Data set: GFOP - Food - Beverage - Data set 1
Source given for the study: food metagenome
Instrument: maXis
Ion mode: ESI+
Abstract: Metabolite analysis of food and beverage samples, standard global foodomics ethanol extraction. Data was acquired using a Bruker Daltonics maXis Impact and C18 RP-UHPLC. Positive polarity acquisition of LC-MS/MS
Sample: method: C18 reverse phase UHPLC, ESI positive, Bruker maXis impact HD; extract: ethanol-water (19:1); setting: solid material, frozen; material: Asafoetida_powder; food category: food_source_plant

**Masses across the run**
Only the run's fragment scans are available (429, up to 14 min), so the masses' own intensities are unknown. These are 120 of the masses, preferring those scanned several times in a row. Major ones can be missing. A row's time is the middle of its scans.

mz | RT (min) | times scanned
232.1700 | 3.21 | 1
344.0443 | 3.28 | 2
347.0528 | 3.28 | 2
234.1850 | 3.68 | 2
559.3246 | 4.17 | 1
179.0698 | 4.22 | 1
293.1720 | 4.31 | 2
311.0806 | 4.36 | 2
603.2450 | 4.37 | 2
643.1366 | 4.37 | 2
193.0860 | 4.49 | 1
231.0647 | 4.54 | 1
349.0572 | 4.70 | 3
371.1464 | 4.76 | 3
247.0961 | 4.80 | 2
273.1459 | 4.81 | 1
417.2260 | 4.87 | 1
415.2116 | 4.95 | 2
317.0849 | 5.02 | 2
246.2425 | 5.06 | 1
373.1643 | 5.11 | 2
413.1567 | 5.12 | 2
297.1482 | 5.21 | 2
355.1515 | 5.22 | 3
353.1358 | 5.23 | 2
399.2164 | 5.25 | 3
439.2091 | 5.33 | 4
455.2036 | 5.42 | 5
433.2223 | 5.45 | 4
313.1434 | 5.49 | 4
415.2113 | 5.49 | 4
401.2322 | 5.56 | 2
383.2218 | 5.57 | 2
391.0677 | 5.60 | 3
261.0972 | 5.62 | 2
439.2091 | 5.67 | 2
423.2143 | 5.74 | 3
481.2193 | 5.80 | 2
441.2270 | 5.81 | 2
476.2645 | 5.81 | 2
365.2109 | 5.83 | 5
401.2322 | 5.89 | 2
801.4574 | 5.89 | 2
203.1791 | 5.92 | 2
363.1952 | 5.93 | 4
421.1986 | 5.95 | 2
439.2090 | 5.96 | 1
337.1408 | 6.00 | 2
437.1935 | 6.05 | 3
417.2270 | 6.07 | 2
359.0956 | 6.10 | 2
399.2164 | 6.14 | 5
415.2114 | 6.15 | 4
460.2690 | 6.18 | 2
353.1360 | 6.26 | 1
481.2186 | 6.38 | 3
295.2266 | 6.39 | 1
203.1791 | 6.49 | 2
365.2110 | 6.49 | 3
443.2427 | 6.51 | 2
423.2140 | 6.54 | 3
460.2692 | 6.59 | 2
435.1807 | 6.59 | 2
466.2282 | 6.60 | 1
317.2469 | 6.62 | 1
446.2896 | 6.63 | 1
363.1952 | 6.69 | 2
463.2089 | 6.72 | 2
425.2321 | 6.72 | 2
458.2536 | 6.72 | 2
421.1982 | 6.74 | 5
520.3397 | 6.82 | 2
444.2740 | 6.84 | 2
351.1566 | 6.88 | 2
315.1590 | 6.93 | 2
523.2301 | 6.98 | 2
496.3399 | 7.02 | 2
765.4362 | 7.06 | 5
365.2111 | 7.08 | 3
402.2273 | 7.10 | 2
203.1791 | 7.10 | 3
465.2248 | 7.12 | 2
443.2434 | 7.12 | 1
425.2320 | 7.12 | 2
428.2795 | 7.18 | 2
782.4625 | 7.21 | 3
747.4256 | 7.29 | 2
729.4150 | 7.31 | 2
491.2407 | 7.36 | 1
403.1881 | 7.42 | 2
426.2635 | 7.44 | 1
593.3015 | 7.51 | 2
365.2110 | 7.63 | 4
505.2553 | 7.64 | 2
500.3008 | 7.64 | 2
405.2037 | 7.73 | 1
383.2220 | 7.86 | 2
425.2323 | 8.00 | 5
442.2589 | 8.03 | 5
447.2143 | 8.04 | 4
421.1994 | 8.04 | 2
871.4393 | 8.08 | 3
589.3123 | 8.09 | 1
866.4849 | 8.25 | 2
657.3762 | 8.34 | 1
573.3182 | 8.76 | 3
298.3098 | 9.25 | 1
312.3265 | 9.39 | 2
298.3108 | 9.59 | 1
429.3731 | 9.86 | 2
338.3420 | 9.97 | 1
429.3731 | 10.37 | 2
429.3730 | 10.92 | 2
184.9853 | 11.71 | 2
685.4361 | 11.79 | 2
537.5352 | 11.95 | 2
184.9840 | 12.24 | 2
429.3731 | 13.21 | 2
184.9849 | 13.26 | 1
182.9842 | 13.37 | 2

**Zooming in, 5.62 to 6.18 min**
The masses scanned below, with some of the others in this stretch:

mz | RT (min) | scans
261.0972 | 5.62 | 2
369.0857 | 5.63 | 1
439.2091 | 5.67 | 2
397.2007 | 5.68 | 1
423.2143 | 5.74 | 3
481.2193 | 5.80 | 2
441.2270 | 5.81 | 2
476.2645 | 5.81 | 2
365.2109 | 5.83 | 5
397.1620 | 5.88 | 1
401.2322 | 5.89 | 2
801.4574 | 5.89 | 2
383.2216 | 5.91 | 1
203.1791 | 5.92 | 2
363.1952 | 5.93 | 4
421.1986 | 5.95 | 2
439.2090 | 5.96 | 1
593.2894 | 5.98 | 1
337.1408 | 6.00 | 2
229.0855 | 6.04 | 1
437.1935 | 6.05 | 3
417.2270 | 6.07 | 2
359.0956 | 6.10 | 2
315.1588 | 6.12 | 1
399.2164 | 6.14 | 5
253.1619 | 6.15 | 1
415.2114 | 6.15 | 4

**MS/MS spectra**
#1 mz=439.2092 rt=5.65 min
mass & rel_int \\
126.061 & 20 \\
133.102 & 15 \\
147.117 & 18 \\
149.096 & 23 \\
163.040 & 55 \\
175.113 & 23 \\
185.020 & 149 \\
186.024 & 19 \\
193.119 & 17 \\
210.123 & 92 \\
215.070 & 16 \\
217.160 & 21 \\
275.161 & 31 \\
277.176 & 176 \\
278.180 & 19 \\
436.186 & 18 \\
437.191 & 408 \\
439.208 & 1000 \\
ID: Ion C24H32NaO6+, likely [M+Na]+ of C24H32O6; structure open.

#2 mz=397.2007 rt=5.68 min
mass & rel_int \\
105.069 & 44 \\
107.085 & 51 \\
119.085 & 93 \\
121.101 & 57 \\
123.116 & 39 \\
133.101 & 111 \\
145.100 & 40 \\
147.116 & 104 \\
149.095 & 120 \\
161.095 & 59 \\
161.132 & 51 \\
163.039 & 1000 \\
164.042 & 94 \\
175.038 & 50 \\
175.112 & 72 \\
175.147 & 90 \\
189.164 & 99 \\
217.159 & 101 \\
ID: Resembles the [M+H]+ spectrum of 7-[(6-hydroxy-2,5,5,8a-tetramethyl-1,4,4a,6,7,8-hexahydronaphthalen-1-yl)methoxy]chromen-2-one (CC1=CCC2C(C)(C)C(O)CCC2(C)C1COc1ccc2ccc(=O)oc2c1, m/z 383.2217); the precursor differs by +O -H2. Formula C24H28O5, [M+H]+. Treat the relationship as a lead only.
Annotated peaks:
- 105.069 C8H9+
- 107.085 C8H11+
- 119.085 C9H11+
- 121.101 C9H13+
- 123.116 C9H15+
- 145.100 C11H13+
- 147.116 C11H15+
- 149.095 C10H13O+
- 161.095 C11H13O+
- 161.132 C12H17+
- 175.038 C10H7O3+
- 175.112 C12H15O+
- 217.159 C15H21O+ loss of C9H8O4

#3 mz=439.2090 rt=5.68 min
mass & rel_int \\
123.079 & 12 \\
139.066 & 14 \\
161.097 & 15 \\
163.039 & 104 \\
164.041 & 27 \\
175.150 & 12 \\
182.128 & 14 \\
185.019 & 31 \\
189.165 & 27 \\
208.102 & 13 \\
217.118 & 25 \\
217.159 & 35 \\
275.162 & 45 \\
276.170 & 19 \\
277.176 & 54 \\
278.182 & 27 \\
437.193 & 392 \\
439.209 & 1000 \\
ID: Ion C24H32NaO6+, likely [M+Na]+ of C24H32O6; structure open.

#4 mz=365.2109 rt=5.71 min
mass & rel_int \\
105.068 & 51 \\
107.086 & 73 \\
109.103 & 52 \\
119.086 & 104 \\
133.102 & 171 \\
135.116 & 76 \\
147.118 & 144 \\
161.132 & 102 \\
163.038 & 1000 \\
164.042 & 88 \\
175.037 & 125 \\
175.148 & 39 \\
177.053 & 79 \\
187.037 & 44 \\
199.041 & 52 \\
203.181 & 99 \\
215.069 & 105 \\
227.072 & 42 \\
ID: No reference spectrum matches. No confident formula. By mass alone: 161.132 C12H17+.

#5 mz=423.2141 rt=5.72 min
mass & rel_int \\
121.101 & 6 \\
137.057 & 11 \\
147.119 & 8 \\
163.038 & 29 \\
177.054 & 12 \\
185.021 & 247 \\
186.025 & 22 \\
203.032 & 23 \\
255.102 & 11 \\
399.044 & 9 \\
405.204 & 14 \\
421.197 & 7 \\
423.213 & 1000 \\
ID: Tentatively CC1(O)CCC2C(C)(C)C(O)CCC2(C)C1COc1ccc2ccc(=O)oc2c1 or a related isomer (C24H32O5, [M+Na]+).
Structure candidates for C24H32O5 [M+Na]+, most likely first:
- CC1(O)CCC2C(C)(C)C(O)CCC2(C)C1COc1ccc2ccc(=O)oc2c1 (10%)
- CC(=CCOc1ccc2ccc(=O)oc2c1)CCC1C(C)(O)CCC(O)C1(C)C (6%)
- 10'R-karatavicinol, CC(=CCOc1ccc2ccc(=O)oc2c1)CCC=C(C)CCC(O)C(C)(C)O (4%)
- something else (80%)
Annotated peaks:
- 137.057 C6H10NaO2+
- 177.054 C10H9O3+
- 185.021 C9H6NaO3+
- 203.032 C9H8NaO4+
- 423.213 C24H32NaO5+ precursor

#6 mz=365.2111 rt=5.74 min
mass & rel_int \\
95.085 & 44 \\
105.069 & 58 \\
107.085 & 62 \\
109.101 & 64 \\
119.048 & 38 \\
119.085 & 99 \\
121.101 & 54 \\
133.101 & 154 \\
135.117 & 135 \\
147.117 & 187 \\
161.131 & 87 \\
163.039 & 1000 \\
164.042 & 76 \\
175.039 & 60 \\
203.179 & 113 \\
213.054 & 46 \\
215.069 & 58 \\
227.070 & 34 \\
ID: The ion is C24H29O3+.
Annotated peaks:
- 95.085 C7H11+
- 105.069 C8H9+
- 107.085 C8H11+
- 109.101 C8H13+
- 119.085 C9H11+
- 121.101 C9H13+
- 135.117 C10H15+
- 147.117 C11H15+
- 161.131 C12H17+
- 175.039 C10H7O3+ loss of C14H22
- 203.179 C15H23+ loss of C9H6O3
- 213.054 C13H9O3+ loss of C11H20
- 215.069 C13H11O3+ loss of C11H18

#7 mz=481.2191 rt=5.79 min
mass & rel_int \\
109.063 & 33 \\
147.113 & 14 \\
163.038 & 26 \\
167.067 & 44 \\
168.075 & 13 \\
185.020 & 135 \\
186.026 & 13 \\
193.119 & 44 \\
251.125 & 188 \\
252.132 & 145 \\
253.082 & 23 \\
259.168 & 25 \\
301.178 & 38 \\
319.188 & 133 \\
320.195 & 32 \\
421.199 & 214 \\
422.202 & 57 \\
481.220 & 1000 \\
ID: Ion C26H34NaO7+, likely [M+Na]+ of C26H34O7; structure open.
Structure candidates for C26H34O7 [M+Na]+, most likely first:
- CC(=O)OC(CCC(C)=CC(O)CC(C)=CCOc1ccc2ccc(=O)oc2c1)C(C)(C)O (in silico) (11%)
- CC(=O)OC(CCC(C)(C)O)C(C)=CC(O)CC(C)=CCOc1ccc2ccc(=O)oc2c1 (3%)
- something else (86%)
Annotated peaks:
- 109.063 C5H10NaO+
- 167.067 C7H12NaO3+
- 185.020 C9H6NaO3+
- 193.119 C10H18NaO2+
- 251.125 C12H20NaO4+
- 259.168 C17H23O2+
- 319.188 C17H28NaO4+ loss of C9H6O3
- 421.199 C26H29O5+
- 481.220 C26H34NaO7+ precursor

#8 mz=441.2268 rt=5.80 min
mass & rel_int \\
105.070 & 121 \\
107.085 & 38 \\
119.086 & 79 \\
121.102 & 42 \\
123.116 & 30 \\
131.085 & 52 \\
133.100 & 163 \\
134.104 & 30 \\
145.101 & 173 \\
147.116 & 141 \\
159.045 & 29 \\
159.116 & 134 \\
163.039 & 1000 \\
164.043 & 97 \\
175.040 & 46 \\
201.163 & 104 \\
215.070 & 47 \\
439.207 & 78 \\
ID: Ion C26H33O6+, likely [M+H]+ of C26H32O6; structure open.
Annotated peaks:
- 105.070 C8H9+
- 119.086 C9H11+
- 131.085 C10H11+
- 145.101 C11H13+
- 147.116 C11H15+
- 159.116 C12H15+
- 201.163 C15H21+
- 215.070 C13H11O3+

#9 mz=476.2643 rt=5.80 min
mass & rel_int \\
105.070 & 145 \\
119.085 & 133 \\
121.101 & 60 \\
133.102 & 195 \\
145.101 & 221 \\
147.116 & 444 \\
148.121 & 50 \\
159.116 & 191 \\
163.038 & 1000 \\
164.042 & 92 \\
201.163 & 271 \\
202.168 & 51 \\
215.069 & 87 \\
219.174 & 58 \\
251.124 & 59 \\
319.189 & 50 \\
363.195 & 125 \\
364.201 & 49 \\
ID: Elutes with scan 7, and together they fit one molecule, C26H34O7, as [M+Na]+ there and [M+NH4]+ here. That would make the ion C26H38NO7+.
Annotated peaks:
- 105.070 C8H9+
- 119.085 C9H11+
- 121.101 C9H13+
- 145.101 C11H13+
- 147.116 C11H15+
- 159.116 C12H15+
- 201.163 C15H21+
- 215.069 C13H11O3+
- 219.174 C15H23O+
- 319.189 C19H27O4+ loss of C7H11NO3
- 363.195 C24H27O3+

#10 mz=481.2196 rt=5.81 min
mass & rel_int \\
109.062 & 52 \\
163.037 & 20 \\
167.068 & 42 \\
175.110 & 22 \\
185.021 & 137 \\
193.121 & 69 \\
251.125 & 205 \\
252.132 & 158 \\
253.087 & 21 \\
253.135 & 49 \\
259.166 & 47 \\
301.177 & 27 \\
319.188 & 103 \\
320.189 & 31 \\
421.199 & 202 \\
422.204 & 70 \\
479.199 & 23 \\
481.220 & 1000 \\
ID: Ion C26H34NaO7+, likely [M+Na]+ of C26H34O7; structure open.
Structure candidates for C26H34O7 [M+Na]+, most likely first:
- CC(=O)OC(CCC(C)=CC(O)CC(C)=CCOc1ccc2ccc(=O)oc2c1)C(C)(C)O (in silico) (11%)
- CC(=O)OC(CCC(C)(C)O)C(C)=CC(O)CC(C)=CCOc1ccc2ccc(=O)oc2c1 (3%)
- something else (86%)
Annotated peaks:
- 109.062 C5H10NaO+
- 167.068 C7H12NaO3+
- 175.110 C10H16NaO+
- 185.021 C9H6NaO3+
- 251.125 C12H20NaO4+
- 259.166 C15H24NaO2+
- 301.177 C17H26NaO3+ loss of C9H8O4
- 319.188 C17H28NaO4+ loss of C9H6O3
- 481.220 C26H34NaO7+ precursor

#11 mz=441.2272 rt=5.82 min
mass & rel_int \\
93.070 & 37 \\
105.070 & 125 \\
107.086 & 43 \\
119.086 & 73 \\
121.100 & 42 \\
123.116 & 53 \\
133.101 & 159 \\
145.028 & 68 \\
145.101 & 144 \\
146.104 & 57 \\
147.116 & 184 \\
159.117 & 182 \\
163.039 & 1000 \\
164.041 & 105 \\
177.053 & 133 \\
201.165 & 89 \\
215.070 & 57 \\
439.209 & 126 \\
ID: Ion C26H33O6+, likely [M+H]+ of C26H32O6; structure open.
Annotated peaks:
- 105.070 C8H9+
- 107.086 C8H11+
- 119.086 C9H11+
- 123.116 C9H15+
- 145.028 C9H5O2+
- 145.101 C11H13+
- 147.116 C11H15+
- 159.117 C12H15+
- 177.053 C10H9O3+
- 215.070 C13H11O3+

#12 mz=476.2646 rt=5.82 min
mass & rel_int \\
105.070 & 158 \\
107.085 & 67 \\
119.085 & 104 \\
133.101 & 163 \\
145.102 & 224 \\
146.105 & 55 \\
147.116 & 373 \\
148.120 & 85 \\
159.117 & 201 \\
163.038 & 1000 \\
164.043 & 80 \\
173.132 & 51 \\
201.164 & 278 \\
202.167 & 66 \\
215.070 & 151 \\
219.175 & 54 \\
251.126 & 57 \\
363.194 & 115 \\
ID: Comes out with scan 7, and the two masses fit one molecule, C26H34O7, as [M+Na]+ there and [M+NH4]+ here. The ion is then C26H38NO7+.
Annotated peaks:
- 105.070 C8H9+
- 107.085 C8H11+
- 119.085 C9H11+
- 145.102 C11H13+
- 147.116 C11H15+
- 159.117 C12H15+
- 173.132 C13H17+
- 201.164 C15H21+
- 215.070 C13H11O3+
- 363.194 C24H27O3+

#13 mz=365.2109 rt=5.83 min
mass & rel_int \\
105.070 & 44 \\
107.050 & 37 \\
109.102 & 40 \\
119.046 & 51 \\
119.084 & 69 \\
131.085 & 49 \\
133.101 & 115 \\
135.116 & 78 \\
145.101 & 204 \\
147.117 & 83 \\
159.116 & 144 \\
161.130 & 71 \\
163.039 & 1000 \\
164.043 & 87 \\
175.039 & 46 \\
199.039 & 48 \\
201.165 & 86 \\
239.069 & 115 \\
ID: The ion is C24H29O3+.
Annotated peaks:
- 105.070 C8H9+
- 131.085 C10H11+
- 135.116 C10H15+
- 145.101 C11H13+
- 147.117 C11H15+
- 159.116 C12H15+
- 175.039 C10H7O3+ loss of C14H22
- 199.039 C12H7O3+ loss of C12H22
- 239.069 C15H11O3+ loss of C9H18

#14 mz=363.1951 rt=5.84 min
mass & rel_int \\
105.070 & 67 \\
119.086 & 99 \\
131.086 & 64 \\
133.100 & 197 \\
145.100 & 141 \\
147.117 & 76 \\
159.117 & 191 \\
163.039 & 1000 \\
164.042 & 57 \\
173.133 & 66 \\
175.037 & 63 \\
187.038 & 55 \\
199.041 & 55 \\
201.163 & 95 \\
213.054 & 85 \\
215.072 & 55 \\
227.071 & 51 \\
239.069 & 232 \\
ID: The ion is C24H27O3+.
Annotated peaks:
- 105.070 C8H9+
- 119.086 C9H11+
- 131.086 C10H11+
- 145.100 C11H13+
- 147.117 C11H15+
- 159.117 C12H15+
- 173.133 C13H17+ loss of C11H10O3
- 187.038 C11H7O3+ loss of C13H20
- 201.163 C15H21+ loss of C9H6O3
- 213.054 C13H9O3+ loss of C11H18
- 239.069 C15H11O3+ loss of C9H16

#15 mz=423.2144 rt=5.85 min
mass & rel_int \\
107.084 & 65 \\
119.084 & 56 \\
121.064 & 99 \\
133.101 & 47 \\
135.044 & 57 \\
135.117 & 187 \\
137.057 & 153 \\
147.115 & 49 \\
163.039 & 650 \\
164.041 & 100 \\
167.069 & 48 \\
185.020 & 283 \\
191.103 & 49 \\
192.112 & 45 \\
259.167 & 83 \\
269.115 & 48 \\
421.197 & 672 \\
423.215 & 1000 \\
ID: Best ion formula, uncertain: C24H32NaO5+.
Annotated peaks:
- 121.064 C8H9O+
- 135.044 C8H7O2+
- 135.117 C10H15+
- 137.057 C6H10NaO2+
- 167.069 C9H11O3+
- 185.020 C9H6NaO3+
- 423.215 C24H32NaO5+ precursor

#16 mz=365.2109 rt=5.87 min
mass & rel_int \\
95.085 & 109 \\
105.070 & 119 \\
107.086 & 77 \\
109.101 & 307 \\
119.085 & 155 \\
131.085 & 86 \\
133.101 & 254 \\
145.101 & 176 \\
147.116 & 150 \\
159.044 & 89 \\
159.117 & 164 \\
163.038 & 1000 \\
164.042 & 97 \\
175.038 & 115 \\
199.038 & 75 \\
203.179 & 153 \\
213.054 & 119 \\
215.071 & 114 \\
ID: The ion is C24H29O3+.
Annotated peaks:
- 95.085 C7H11+
- 105.070 C8H9+
- 107.086 C8H11+
- 109.101 C8H13+
- 119.085 C9H11+
- 131.085 C10H11+
- 145.101 C11H13+
- 147.116 C11H15+
- 159.044 C10H7O2+
- 159.117 C12H15+
- 175.038 C10H7O3+ loss of C14H22
- 199.038 C12H7O3+ loss of C12H22
- 203.179 C15H23+ loss of C9H6O3
- 213.054 C13H9O3+ loss of C11H20
- 215.071 C13H11O3+ loss of C11H18

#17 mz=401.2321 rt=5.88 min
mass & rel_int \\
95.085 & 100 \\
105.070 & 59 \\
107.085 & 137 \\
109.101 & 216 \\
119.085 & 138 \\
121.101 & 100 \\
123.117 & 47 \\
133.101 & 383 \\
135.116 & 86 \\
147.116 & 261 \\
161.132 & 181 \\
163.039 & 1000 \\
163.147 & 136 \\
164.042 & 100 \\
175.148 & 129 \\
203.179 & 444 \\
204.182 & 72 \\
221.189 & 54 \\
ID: C24H32O5, seen as [M+H]+. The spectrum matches 7-[(2,6-dihydroxy-2,5,5,8a-tetramethyl-3,4,4a,6,7,8-hexahydro-1H-naphthalen-1-yl)methoxy]chromen-2-one, CC1(O)CCC2C(C)(C)C(O)CCC2(C)C1COc1ccc2ccc(=O)oc2c1 (MSI level 2).
Annotated peaks:
- 95.085 C7H11+
- 105.070 C8H9+
- 107.085 C8H11+
- 109.101 C8H13+
- 119.085 C9H11+
- 121.101 C9H13+
- 123.117 C9H15+
- 135.116 C10H15+
- 147.116 C11H15+
- 161.132 C12H17+
- 163.147 C12H19+
- 175.148 C13H19+
- 203.179 C15H23+ loss of C9H10O5
- 221.189 C15H25O+ loss of C9H8O4

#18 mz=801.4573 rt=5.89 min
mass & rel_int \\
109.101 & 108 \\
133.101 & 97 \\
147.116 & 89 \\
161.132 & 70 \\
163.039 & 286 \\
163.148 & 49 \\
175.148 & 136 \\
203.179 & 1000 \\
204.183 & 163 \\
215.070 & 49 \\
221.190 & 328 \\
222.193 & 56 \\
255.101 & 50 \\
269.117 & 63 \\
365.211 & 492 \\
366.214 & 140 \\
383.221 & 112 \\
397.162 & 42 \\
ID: Appears at about the same time as scan 17, and the two masses fit one molecule, C24H32O5, as [M+H]+ there and [2M+H]+ here. So this ion is probably C48H65O10+.
Annotated peaks:
- 109.101 C8H13+
- 147.116 C11H15+
- 161.132 C12H17+
- 163.148 C12H19+
- 175.148 C13H19+
- 203.179 C15H23+
- 215.070 C13H11O3+
- 221.190 C15H25O+
- 255.101 C16H15O3+
- 269.117 C17H17O3+
- 365.211 C24H29O3+
- 383.221 C24H31O4+

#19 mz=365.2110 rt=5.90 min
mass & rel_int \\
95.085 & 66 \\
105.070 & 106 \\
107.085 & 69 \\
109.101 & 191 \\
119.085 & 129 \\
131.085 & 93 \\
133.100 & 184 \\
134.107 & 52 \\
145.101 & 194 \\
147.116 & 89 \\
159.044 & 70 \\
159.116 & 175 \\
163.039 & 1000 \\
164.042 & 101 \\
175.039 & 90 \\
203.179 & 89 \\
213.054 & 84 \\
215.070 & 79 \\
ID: Comes out with scan 17, and together they fit one molecule, C24H32O5, as [M+H]+ there and [M+H-2H2O]+ here. The ion is then C24H29O3+.
Annotated peaks:
- 95.085 C7H11+
- 105.070 C8H9+
- 107.085 C8H11+
- 109.101 C8H13+
- 119.085 C9H11+
- 131.085 C10H11+
- 145.101 C11H13+
- 147.116 C11H15+
- 159.044 C10H7O2+
- 159.116 C12H15+
- 175.039 C10H7O3+ loss of C14H22
- 203.179 C15H23+ loss of C9H6O3
- 213.054 C13H9O3+ loss of C11H20
- 215.070 C13H11O3+ loss of C11H18

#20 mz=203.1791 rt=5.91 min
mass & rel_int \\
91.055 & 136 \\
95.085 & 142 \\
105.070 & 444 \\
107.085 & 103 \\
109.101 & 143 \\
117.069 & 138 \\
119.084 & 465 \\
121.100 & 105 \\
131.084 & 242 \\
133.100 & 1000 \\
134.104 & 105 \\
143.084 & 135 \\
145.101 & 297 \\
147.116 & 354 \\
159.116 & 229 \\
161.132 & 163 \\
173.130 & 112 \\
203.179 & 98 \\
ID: The ion is C15H23+.
Annotated peaks:
- 91.055 C7H7+ loss of C8H16
- 95.085 C7H11+ loss of C8H12
- 105.070 C8H9+ loss of C7H14
- 107.085 C8H11+ loss of C7H12
- 109.101 C8H13+ loss of C7H10
- 117.069 C9H9+ loss of C6H14
- 119.084 C9H11+ loss of C6H12
- 121.100 C9H13+ loss of C6H10
- 131.084 C10H11+ loss of C5H12
- 145.101 C11H13+ loss of C4H10
- 147.116 C11H15+ loss of C4H8
- 159.116 C12H15+ loss of C3H8
- 161.132 C12H17+ loss of C3H6
- 203.179 C15H23+ precursor

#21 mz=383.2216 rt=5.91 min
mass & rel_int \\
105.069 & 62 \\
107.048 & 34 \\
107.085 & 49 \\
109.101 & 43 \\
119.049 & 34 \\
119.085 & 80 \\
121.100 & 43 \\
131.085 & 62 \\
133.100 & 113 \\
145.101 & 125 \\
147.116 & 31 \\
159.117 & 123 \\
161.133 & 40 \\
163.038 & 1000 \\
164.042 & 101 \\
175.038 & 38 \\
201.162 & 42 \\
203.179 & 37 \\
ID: C24H30O4, [M+H]+: 7-[(6-hydroxy-5,5,8a-trimethyl-2-methylidene-3,4,4a,6,7,8-hexahydro-1H-naphthalen-1-yl)methoxy]chromen-2-one or an isomer (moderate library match). C=C1CCC2C(C)(C)C(O)CCC2(C)C1COc1ccc2ccc(=O)oc2c1 Alternative with the same formula: 7-[(6-hydroxy-2,5,5,8a-tetramethyl-1,4,4a,6,7,8-hexahydronaphthalen-1-yl)methoxy]chromen-2-one (CC1=CCC2C(C)(C)C(O)CCC2(C)C1COc1ccc2ccc(=O)oc2c1). Compound class: Coumarins and derivatives.
Annotated peaks:
- 105.069 C8H9+
- 107.048 C7H7O+
- 107.085 C8H11+
- 109.101 C8H13+
- 119.049 C8H7O+
- 119.085 C9H11+
- 131.085 C10H11+
- 145.101 C11H13+
- 147.116 C11H15+
- 159.117 C12H15+
- 161.133 C12H17+
- 175.038 C10H7O3+
- 203.179 C15H23+ loss of C9H8O4

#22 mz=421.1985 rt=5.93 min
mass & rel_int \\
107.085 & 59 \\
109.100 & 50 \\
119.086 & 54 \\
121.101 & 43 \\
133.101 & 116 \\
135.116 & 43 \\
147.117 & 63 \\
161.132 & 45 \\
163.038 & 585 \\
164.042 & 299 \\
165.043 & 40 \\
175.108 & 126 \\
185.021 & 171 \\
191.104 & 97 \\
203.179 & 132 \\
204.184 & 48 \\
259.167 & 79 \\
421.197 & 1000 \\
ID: Ion C24H30NaO5+, likely [M+Na]+ of C24H30O5; structure open. Class: Prenol lipids.
Structure candidates for C24H30O5 [M+Na]+, most likely first:
- CC(=CCCC(C)=CCOc1ccc2ccc(=O)oc2c1)CC=CC(C)(C)OO (18%)
- C=C(C)C(CCC(C)=CCCC(C)=CCOc1ccc2ccc(=O)oc2c1)OO (15%)
- something else (67%)
Annotated peaks:
- 107.085 C8H11+
- 119.086 C9H11+
- 121.101 C9H13+
- 135.116 C10H15+
- 147.117 C11H15+
- 161.132 C12H17+
- 175.108 C10H16NaO+
- 185.021 C9H6NaO3+
- 191.104 C10H16NaO2+
- 203.179 C15H23+
- 259.167 C15H24NaO2+ loss of C9H6O3
- 421.197 C24H30NaO5+ precursor

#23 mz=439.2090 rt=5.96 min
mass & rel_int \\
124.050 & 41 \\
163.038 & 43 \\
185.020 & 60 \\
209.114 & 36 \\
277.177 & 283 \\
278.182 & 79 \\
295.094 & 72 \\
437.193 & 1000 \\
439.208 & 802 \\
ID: Ion C24H32NaO6+, likely [M+Na]+ of C24H32O6; structure open.

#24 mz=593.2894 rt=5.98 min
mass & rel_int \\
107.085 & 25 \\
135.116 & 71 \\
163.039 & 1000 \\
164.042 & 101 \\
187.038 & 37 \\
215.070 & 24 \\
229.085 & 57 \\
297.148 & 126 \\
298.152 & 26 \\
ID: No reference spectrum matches. No confident formula. By mass alone: 135.116 C10H15+.

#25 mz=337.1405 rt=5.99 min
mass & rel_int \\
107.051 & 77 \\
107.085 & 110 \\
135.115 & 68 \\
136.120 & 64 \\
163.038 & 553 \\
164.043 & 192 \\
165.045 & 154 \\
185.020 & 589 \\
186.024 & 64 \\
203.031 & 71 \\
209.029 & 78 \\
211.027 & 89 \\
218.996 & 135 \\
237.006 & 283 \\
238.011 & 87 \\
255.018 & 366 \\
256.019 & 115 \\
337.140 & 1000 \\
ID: Ion C19H22NaO4+, likely [M+Na]+ of C19H22O4; structure open.
Annotated peaks:
- 107.085 C8H11+
- 185.020 C9H6NaO3+ loss of C10H16O
- 203.031 C9H8NaO4+ loss of C10H14
- 337.140 C19H22NaO4+ precursor

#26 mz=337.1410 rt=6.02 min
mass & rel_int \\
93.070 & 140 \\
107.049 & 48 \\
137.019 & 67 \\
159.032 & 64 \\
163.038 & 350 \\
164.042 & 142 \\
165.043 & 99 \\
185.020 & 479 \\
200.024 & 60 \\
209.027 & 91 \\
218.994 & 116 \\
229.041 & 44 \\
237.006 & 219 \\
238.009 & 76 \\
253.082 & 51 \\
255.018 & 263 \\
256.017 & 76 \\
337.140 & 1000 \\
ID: Ion C19H22NaO4+, likely [M+Na]+ of C19H22O4; structure open.

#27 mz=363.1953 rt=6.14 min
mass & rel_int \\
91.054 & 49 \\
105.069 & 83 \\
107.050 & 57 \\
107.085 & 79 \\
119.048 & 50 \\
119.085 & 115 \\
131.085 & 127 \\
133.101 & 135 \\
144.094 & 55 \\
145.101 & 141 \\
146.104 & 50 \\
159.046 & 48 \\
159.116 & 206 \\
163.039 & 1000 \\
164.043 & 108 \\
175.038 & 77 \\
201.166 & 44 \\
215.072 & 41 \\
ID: This mass peaks at the same time as that of scan 22, and together they fit one molecule, C24H30O5, as [M+Na]+ there and [M+H-2H2O]+ here. That would make the ion C24H27O3+.
Annotated peaks:
- 91.054 C7H7+
- 105.069 C8H9+
- 107.050 C7H7O+
- 107.085 C8H11+
- 119.048 C8H7O+
- 119.085 C9H11+
- 131.085 C10H11+
- 145.101 C11H13+
- 159.116 C12H15+
- 175.038 C10H7O3+ loss of C14H20

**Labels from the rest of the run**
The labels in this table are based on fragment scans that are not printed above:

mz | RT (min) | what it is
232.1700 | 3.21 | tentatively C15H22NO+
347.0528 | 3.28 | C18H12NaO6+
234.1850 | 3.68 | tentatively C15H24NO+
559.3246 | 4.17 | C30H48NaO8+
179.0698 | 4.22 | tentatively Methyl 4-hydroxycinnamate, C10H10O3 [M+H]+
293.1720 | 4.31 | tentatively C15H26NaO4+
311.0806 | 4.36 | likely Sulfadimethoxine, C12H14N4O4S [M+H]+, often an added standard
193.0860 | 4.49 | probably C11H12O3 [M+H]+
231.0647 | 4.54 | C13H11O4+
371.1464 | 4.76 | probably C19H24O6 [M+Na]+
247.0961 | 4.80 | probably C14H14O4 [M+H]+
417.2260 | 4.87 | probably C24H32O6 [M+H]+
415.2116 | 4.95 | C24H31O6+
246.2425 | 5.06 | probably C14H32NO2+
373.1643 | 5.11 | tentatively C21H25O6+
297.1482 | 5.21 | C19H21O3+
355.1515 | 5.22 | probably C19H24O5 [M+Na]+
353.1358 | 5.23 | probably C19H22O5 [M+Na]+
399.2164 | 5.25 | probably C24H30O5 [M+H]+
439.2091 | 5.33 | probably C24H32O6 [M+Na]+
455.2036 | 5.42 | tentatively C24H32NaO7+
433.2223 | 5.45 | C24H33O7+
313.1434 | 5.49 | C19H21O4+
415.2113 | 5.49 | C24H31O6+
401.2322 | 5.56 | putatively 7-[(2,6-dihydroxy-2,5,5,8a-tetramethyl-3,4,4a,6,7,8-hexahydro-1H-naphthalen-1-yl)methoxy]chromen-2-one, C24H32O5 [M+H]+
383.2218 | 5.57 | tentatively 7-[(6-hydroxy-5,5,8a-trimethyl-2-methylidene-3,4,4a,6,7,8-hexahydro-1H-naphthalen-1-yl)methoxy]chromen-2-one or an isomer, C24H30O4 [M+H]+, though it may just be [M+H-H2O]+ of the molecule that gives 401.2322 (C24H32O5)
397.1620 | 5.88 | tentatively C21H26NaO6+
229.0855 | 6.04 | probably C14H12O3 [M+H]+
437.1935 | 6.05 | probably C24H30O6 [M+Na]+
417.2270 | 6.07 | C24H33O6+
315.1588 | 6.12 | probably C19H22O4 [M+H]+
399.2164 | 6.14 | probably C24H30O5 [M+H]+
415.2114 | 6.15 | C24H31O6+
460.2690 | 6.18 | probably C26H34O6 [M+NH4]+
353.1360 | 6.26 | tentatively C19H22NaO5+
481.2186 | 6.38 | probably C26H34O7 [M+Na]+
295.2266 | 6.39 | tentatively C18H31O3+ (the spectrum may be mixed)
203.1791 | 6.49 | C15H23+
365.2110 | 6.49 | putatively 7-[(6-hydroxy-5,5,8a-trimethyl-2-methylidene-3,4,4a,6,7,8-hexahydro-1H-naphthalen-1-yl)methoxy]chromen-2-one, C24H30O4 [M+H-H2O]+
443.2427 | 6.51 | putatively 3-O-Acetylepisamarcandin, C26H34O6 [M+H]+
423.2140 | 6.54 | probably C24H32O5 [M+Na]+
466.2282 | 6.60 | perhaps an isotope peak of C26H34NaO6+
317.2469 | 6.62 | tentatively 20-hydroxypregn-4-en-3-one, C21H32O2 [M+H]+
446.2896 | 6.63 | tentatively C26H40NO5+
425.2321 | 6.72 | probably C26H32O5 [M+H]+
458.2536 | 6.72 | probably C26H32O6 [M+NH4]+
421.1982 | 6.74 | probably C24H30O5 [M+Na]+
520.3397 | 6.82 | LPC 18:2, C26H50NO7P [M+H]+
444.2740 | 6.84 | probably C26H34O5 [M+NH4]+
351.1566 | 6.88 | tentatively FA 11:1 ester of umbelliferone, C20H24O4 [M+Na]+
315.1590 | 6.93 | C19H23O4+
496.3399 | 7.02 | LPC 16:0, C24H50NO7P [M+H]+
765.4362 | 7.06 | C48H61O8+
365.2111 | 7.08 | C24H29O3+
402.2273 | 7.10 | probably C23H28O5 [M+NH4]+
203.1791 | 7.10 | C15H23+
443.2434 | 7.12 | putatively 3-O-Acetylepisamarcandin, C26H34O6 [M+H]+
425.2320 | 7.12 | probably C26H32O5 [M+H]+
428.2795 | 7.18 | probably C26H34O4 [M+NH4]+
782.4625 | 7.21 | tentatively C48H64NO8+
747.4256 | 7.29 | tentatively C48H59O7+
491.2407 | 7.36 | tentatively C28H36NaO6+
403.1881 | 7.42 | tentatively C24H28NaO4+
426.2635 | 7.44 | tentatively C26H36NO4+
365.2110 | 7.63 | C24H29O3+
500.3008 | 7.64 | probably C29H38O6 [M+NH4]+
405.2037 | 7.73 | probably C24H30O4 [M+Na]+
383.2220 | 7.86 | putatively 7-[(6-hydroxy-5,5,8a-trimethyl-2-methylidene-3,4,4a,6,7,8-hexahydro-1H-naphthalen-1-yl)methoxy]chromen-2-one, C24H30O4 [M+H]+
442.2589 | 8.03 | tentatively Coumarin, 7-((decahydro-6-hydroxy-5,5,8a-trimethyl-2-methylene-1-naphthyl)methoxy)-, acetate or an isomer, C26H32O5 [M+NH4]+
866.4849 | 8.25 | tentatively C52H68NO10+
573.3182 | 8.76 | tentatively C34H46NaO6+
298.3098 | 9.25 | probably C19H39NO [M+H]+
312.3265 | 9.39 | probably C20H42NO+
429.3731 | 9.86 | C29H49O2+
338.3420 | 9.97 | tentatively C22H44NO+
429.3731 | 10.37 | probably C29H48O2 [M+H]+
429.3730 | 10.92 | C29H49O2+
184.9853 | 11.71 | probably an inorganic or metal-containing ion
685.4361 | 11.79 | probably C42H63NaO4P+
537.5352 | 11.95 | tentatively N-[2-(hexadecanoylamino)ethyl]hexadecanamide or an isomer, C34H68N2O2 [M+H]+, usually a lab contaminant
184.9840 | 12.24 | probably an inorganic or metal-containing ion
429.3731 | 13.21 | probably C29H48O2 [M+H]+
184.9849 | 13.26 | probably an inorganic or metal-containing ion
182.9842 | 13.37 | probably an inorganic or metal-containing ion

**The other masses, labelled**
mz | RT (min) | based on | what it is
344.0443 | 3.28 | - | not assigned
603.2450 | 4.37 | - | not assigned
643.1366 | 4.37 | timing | probably [2M+Na]+ of the molecule that gives 311.0806 (likely Sulfadimethoxine), often an added standard
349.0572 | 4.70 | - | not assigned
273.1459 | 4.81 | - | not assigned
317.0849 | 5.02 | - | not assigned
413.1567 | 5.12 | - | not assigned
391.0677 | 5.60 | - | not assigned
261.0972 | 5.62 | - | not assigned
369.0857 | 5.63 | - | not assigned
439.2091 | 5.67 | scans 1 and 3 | probably C24H32O6 [M+Na]+
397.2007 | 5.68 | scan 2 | probably C24H28O5 [M+H]+
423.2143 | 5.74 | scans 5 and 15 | tentatively CC1(O)CCC2C(C)(C)C(O)CCC2(C)C1COc1ccc2ccc(=O)oc2c1 or an isomer, C24H32O5 [M+Na]+
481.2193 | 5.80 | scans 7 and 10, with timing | probably [M+Na]+ of the molecule that gives 476.2645 (C26H34O7)
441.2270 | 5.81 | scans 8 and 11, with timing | probably [M+H-H2O]+ of the molecule that gives 476.2645 (C26H34O7)
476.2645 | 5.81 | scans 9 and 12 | probably C26H34O7 [M+NH4]+
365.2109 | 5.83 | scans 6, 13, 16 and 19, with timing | probably [M+H-2H2O]+ of the molecule that gives 401.2322 (C24H32O5)
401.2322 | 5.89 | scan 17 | putatively 7-[(2,6-dihydroxy-2,5,5,8a-tetramethyl-3,4,4a,6,7,8-hexahydro-1H-naphthalen-1-yl)methoxy]chromen-2-one, C24H32O5 [M+H]+
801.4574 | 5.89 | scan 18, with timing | probably [2M+H]+ of the molecule that gives 401.2322 (C24H32O5)
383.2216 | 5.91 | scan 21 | tentatively 7-[(6-hydroxy-5,5,8a-trimethyl-2-methylidene-3,4,4a,6,7,8-hexahydro-1H-naphthalen-1-yl)methoxy]chromen-2-one or an isomer, C24H30O4 [M+H]+
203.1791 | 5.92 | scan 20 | C15H23+
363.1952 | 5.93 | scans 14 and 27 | C24H27O3+
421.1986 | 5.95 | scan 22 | probably C24H30O5 [M+Na]+
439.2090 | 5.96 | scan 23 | probably C24H32O6 [M+Na]+
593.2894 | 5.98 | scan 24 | not assigned
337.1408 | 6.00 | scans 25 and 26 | probably C19H22O4 [M+Na]+
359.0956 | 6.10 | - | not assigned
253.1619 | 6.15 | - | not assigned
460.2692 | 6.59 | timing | probably [M+NH4]+ of the molecule that gives 443.2427 (putatively 3-O-Acetylepisamarcandin)
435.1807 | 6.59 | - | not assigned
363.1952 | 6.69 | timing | probably [M+H-2H2O]+ of the molecule that gives 421.1982 (C24H30O5)
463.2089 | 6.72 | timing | probably [M+Na]+ of the molecule that gives 458.2536 (C26H32O6)
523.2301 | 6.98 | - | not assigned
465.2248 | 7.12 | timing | probably [M+Na]+ of the molecule that gives 443.2434 (putatively 3-O-Acetylepisamarcandin)
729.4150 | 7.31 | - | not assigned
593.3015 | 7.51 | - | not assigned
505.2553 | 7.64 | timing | probably [M+Na]+ of the molecule that gives 500.3008 (C29H38O6)
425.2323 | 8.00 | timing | probably [M+H]+ of the molecule that gives 442.2589 (C26H32O5)
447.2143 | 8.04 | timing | probably [M+Na]+ of the molecule that gives 442.2589 (C26H32O5)
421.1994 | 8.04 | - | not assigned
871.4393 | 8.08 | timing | probably [2M+Na]+ of the molecule that gives 442.2589 (C26H32O5)
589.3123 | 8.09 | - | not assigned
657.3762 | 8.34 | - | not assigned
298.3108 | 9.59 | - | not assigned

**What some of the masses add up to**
- At 4.36 min, 2 masses probably come from one molecule, likely Sulfadimethoxine (C12H14N4O4S), often an added standard: 311.0806 [M+H]+ and 643.1366 [2M+Na]+.
- At 5.81 min, 3 masses probably come from one molecule, C26H34O7: 476.2645 [M+NH4]+, 481.2193 [M+Na]+ and 441.2270 [M+H-H2O]+.
- At 5.89 min, 3 masses probably come from one molecule, putatively 7-[(2,6-dihydroxy-2,5,5,8a-tetramethyl-3,4,4a,6,7,8-hexahydro-1H-naphthalen-1-yl)methoxy]chromen-2-one (C24H32O5): 401.2322 [M+H]+, 365.2109 [M+H-2H2O]+ and 801.4574 [2M+H]+.
- At 6.51 min, 2 masses probably come from one molecule, putatively 3-O-Acetylepisamarcandin (C26H34O6): 443.2427 [M+H]+ and 460.2692 [M+NH4]+.
- At 6.72 min, 2 masses probably come from one molecule, C26H32O6: 458.2536 [M+NH4]+ and 463.2089 [M+Na]+.
- At 6.74 min, 2 masses probably come from one molecule, C24H30O5: 421.1982 [M+Na]+ and 363.1952 [M+H-2H2O]+.
- At 7.12 min, 2 masses probably come from one molecule, putatively 3-O-Acetylepisamarcandin (C26H34O6): 443.2434 [M+H]+ and 465.2248 [M+Na]+.
- At 7.64 min, 2 masses probably come from one molecule, C29H38O6: 500.3008 [M+NH4]+ and 505.2553 [M+Na]+.
- At 8.03 min, 4 masses probably come from one molecule, tentatively Coumarin, 7-((decahydro-6-hydroxy-5,5,8a-trimethyl-2-methylene-1-naphthyl)methoxy)-, acetate or an isomer (C26H32O5): 442.2589 [M+NH4]+, 425.2323 [M+H]+, 447.2143 [M+Na]+ and 871.4393 [2M+Na]+.